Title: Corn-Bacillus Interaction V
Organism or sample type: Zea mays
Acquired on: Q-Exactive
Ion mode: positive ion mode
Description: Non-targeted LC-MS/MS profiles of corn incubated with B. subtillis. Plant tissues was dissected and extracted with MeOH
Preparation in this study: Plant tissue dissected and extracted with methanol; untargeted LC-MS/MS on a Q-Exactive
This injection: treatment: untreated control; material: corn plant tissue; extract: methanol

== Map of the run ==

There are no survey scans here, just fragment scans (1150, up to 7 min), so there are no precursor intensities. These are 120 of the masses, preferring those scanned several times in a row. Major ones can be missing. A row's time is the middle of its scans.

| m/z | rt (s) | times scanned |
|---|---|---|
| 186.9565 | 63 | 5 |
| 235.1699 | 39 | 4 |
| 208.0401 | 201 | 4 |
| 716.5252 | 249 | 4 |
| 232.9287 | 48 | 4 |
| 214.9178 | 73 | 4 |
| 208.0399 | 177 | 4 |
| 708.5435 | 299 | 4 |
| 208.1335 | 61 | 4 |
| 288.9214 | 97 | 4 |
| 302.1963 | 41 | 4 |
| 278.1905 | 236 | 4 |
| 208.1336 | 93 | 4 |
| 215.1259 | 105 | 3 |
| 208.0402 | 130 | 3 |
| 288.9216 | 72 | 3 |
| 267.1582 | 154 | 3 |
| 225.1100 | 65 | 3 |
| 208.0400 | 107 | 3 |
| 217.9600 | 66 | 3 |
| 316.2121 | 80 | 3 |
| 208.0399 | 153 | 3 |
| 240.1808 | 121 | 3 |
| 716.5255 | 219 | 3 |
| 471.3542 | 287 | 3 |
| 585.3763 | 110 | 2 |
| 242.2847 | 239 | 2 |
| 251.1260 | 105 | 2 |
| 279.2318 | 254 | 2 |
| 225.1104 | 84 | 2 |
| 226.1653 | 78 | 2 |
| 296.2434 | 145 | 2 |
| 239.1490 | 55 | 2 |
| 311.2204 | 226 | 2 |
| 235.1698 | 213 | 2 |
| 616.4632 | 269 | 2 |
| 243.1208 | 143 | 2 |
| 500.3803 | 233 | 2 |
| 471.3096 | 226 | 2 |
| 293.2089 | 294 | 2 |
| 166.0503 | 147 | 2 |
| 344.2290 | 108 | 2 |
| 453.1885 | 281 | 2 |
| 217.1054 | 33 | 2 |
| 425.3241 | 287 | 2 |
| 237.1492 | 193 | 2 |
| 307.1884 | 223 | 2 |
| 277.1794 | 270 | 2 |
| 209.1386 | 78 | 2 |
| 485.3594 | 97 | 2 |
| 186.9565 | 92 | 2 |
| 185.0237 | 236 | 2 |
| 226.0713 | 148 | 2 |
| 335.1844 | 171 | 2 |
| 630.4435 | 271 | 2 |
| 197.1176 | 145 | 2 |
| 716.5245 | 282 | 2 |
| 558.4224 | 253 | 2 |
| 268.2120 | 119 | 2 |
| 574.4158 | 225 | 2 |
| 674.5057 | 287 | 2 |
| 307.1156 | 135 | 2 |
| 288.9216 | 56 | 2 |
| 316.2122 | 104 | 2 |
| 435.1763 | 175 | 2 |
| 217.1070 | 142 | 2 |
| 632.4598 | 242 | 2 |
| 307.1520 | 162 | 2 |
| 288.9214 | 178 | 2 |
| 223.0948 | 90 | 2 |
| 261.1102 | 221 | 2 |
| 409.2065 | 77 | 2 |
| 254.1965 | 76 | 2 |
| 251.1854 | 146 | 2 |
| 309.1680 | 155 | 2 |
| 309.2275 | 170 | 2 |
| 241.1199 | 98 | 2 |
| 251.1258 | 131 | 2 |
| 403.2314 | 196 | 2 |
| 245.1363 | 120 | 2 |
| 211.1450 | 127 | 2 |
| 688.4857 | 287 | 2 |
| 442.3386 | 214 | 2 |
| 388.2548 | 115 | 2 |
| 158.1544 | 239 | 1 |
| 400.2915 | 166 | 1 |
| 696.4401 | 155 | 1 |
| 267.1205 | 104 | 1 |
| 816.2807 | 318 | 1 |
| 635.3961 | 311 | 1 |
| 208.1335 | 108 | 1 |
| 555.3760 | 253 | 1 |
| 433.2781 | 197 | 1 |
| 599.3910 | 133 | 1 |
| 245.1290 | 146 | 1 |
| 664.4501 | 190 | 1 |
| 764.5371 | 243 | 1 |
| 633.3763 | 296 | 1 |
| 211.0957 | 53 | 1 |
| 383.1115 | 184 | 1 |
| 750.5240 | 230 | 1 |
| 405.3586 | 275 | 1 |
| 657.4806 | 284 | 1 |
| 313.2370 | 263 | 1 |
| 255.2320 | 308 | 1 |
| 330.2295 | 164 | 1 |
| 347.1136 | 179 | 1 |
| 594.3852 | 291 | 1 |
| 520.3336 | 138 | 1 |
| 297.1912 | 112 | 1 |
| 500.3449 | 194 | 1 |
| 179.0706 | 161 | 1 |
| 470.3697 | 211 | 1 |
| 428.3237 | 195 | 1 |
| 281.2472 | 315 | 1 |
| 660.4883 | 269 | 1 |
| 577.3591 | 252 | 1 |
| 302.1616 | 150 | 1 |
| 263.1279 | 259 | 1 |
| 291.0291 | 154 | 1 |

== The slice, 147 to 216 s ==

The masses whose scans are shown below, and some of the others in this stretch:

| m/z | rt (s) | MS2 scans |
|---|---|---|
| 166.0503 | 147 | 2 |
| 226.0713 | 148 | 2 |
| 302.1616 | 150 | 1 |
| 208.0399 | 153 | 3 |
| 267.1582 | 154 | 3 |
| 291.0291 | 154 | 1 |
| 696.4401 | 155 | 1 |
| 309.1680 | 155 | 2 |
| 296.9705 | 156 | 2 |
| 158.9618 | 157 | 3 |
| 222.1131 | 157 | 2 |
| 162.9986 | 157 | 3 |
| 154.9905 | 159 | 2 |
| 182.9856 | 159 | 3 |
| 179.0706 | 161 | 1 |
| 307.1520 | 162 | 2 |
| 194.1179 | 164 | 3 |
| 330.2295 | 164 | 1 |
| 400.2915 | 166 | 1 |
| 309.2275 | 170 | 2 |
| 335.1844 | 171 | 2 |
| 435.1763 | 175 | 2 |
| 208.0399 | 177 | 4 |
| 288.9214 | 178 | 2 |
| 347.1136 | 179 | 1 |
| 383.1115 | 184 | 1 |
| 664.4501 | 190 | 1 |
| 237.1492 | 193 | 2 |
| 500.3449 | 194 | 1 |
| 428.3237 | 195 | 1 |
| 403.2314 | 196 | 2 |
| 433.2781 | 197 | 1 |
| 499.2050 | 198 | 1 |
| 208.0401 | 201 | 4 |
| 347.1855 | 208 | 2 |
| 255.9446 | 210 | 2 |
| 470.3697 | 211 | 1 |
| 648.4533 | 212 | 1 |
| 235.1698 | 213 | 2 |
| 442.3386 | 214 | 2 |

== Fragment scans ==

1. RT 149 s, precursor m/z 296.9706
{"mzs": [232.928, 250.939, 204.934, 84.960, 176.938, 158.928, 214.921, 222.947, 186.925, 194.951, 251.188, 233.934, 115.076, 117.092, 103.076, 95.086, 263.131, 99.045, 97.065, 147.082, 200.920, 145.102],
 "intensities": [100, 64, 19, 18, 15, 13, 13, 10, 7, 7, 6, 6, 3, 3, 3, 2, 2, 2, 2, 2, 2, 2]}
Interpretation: Reads as inorganic or metal-containing ion.

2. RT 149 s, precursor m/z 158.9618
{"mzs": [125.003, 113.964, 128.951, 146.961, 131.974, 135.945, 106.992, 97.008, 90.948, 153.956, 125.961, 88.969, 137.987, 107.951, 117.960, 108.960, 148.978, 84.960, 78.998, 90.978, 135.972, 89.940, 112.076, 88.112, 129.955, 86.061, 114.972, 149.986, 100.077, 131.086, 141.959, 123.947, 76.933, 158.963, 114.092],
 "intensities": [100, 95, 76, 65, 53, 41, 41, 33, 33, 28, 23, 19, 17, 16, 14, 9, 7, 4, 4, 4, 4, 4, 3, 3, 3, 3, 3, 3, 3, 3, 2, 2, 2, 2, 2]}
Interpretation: Reads as salt cluster ion.

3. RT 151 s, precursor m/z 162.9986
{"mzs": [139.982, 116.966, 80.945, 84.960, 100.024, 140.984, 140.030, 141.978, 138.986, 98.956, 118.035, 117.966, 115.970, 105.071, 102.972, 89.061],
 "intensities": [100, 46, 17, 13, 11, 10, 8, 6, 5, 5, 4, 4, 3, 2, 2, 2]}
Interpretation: Reads as inorganic or metal-containing ion.

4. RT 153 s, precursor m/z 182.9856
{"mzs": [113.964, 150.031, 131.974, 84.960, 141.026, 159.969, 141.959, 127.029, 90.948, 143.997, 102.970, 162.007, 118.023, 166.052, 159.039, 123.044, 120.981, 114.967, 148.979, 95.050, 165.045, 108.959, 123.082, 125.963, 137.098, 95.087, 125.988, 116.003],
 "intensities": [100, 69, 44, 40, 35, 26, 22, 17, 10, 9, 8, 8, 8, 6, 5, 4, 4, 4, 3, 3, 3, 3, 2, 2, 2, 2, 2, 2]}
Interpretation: Reads as inorganic or metal-containing ion.

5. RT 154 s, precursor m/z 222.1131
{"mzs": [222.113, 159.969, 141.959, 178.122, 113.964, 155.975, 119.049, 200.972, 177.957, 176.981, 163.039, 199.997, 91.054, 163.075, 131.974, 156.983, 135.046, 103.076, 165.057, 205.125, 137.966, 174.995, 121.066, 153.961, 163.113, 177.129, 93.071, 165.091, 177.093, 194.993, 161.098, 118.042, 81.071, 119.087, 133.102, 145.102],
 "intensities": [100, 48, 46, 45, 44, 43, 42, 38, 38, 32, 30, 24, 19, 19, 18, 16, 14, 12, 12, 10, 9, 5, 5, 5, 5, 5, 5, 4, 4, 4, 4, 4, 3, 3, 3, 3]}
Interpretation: Ion formula C12H16NO3+; adduct and structure open. This scan alone may not settle the call. Some main peaks are unassigned, so the spectrum may be mixed.

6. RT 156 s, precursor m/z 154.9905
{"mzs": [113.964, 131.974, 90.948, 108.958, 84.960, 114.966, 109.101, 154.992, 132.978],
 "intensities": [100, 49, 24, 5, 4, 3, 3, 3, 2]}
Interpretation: Reads as inorganic or metal-containing ion.

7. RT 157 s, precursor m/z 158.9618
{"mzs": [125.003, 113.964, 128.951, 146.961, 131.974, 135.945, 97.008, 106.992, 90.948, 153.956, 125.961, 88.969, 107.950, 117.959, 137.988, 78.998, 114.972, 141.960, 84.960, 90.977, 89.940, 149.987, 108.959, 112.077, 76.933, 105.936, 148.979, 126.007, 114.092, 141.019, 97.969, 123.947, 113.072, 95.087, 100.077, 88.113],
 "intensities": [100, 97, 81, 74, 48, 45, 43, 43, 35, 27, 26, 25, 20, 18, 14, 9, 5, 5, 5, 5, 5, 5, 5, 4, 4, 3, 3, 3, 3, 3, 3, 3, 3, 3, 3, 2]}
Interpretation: Reads as salt cluster ion.

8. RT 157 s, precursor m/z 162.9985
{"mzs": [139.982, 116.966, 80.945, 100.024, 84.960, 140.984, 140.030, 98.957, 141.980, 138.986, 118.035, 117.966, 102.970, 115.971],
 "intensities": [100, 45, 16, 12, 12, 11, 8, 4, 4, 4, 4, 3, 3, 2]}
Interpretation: Reads as inorganic or metal-containing ion.

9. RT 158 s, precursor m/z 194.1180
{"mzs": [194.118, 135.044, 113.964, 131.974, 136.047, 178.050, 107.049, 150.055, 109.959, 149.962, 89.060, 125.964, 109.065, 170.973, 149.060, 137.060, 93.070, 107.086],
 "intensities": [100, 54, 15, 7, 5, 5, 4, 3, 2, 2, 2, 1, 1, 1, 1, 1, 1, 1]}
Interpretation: Best ion formula, uncertain: C11H16NO2+.
Peak assignments: m/z 107.049 C7H7O+ (C4H9NO lost); m/z 135.044 C8H7O2+ (C3H9N lost); m/z 150.055 C8H8NO2+ (C3H8 lost); m/z 194.118 C11H16NO2+ precursor

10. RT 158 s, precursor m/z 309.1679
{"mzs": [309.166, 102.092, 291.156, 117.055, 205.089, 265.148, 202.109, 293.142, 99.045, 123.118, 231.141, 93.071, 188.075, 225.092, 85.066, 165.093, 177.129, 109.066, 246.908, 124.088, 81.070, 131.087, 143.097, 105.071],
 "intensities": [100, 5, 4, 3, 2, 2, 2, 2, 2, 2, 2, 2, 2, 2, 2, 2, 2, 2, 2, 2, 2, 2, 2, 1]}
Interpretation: Best ion formula, uncertain: C15H26NaO5+. This ion alone may not settle the call.

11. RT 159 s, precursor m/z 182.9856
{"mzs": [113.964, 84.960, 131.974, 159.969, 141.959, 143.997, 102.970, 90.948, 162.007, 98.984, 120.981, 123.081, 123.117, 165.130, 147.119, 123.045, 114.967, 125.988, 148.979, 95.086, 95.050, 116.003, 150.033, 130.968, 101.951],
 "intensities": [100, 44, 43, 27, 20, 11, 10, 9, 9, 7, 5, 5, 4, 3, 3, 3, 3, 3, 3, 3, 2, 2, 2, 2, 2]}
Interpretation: Reads as inorganic or metal-containing ion.

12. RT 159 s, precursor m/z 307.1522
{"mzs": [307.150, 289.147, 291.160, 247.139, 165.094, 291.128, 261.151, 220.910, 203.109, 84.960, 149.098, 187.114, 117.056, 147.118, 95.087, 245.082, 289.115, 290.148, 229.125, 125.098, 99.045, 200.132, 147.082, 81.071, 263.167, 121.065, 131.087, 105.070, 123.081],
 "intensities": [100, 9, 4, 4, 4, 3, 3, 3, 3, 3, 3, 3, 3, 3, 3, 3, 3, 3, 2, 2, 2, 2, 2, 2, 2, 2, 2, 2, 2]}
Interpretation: Best ion formula, uncertain: C15H24NaO5+.

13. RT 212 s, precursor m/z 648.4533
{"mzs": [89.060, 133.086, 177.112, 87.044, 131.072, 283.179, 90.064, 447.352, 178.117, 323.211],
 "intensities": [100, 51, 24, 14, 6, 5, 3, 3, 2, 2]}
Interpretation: Ion C30H66NO13+, likely [M+NH4]+ of C30H62O13; structure open.
Peak assignments: m/z 87.044 C4H7O2+; m/z 89.060 C4H9O2+; m/z 133.086 C6H13O3+; m/z 177.112 C8H17O4+
Candidates for C30H62O13 [M+NH4]+, with the chance of each: CC(CO)OCC(C)OCC(C)OCC(C)OCC(C)OCC(C)OCCOCCOCCOCCOCCOCCO (in silico), p=0.10; CCCCCCOCCOCCOCCOCCOCCOCCOCCOCCOCCOCCOCCOCCO, p=0.03; not listed, p=0.87

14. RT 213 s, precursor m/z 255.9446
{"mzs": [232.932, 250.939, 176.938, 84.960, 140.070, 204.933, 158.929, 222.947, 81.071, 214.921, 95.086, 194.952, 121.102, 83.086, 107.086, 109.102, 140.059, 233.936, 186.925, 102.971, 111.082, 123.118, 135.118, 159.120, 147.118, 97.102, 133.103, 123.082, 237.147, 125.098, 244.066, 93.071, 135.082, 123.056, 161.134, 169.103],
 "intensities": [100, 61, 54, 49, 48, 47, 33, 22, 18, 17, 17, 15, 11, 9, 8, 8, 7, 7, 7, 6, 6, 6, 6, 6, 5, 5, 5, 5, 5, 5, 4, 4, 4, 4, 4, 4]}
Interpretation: Reads as inorganic or metal-containing ion.

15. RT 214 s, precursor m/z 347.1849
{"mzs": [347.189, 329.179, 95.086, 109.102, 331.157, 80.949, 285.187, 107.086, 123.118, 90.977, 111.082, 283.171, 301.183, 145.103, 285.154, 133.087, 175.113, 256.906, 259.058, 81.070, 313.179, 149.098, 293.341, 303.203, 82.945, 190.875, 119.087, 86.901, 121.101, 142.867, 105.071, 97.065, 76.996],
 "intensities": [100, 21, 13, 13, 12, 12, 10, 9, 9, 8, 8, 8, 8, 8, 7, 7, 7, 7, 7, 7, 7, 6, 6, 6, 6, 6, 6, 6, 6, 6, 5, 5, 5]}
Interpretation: Fragments with one fitting formula: 133.087 C6H13O3+, 123.118 C9H15+, 121.101 C9H13+, 105.071 C8H9+, 97.065 C6H9O+, 95.086 C7H11+, 81.070 C6H9+. Commonly read as 133.087 (polyethylene glycol unit), though other structures fit.

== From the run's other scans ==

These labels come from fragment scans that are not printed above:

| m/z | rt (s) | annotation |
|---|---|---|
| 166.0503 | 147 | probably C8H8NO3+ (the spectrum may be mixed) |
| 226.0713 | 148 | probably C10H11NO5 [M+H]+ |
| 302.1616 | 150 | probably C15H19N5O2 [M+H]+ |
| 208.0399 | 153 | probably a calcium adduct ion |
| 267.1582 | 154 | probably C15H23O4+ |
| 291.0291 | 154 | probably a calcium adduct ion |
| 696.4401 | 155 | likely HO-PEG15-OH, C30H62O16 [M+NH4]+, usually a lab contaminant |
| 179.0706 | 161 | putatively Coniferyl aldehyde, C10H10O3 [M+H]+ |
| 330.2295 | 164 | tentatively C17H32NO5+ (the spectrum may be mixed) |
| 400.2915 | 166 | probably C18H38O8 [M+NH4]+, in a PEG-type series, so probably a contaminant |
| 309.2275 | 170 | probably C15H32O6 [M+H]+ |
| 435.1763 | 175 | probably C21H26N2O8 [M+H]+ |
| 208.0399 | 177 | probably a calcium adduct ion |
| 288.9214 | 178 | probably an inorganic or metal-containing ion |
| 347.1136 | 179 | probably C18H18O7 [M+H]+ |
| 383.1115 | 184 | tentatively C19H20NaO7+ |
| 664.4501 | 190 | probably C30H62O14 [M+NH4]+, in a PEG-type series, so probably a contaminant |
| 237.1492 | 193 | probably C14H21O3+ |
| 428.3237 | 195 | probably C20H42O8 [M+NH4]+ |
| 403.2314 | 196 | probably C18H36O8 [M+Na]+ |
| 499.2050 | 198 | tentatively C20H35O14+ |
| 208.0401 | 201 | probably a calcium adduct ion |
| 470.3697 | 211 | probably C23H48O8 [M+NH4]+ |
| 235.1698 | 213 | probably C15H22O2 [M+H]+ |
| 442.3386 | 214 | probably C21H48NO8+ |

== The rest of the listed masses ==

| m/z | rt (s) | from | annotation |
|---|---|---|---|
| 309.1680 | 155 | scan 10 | tentatively C15H26NaO5+ |
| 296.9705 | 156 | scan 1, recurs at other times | probably an inorganic or metal-containing ion (perhaps background, or a peak's tail) |
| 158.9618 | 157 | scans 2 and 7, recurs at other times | probably a salt cluster ion (perhaps background, or a peak's tail) |
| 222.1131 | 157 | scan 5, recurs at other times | probably C12H16NO3+ (the spectrum may be mixed) (perhaps background, or a peak's tail) |
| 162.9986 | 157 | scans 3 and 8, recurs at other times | probably an inorganic or metal-containing ion (perhaps background, or a peak's tail) |
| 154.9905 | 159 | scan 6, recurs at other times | probably an inorganic or metal-containing ion (perhaps background, or a peak's tail) |
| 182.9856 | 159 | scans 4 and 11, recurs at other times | probably an inorganic or metal-containing ion (perhaps background, or a peak's tail) |
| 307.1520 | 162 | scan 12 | tentatively C15H24NaO5+ |
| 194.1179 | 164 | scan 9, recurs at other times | tentatively C11H16NO2+ (perhaps background, or a peak's tail) |
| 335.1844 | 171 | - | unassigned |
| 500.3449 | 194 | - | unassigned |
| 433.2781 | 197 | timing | probably [M+Na]+ of the molecule that gives 428.3237 (C20H42O8) |
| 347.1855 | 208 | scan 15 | unassigned |
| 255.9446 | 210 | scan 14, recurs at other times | probably an inorganic or metal-containing ion (perhaps background, or a peak's tail) |
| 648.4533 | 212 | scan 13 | probably C30H62O13 [M+NH4]+, in a PEG-type series, so probably a contaminant |

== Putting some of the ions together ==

- At 195 s, 2 masses probably come from one molecule, C20H42O8: 428.3237 [M+NH4]+ and 433.2781 [M+Na]+.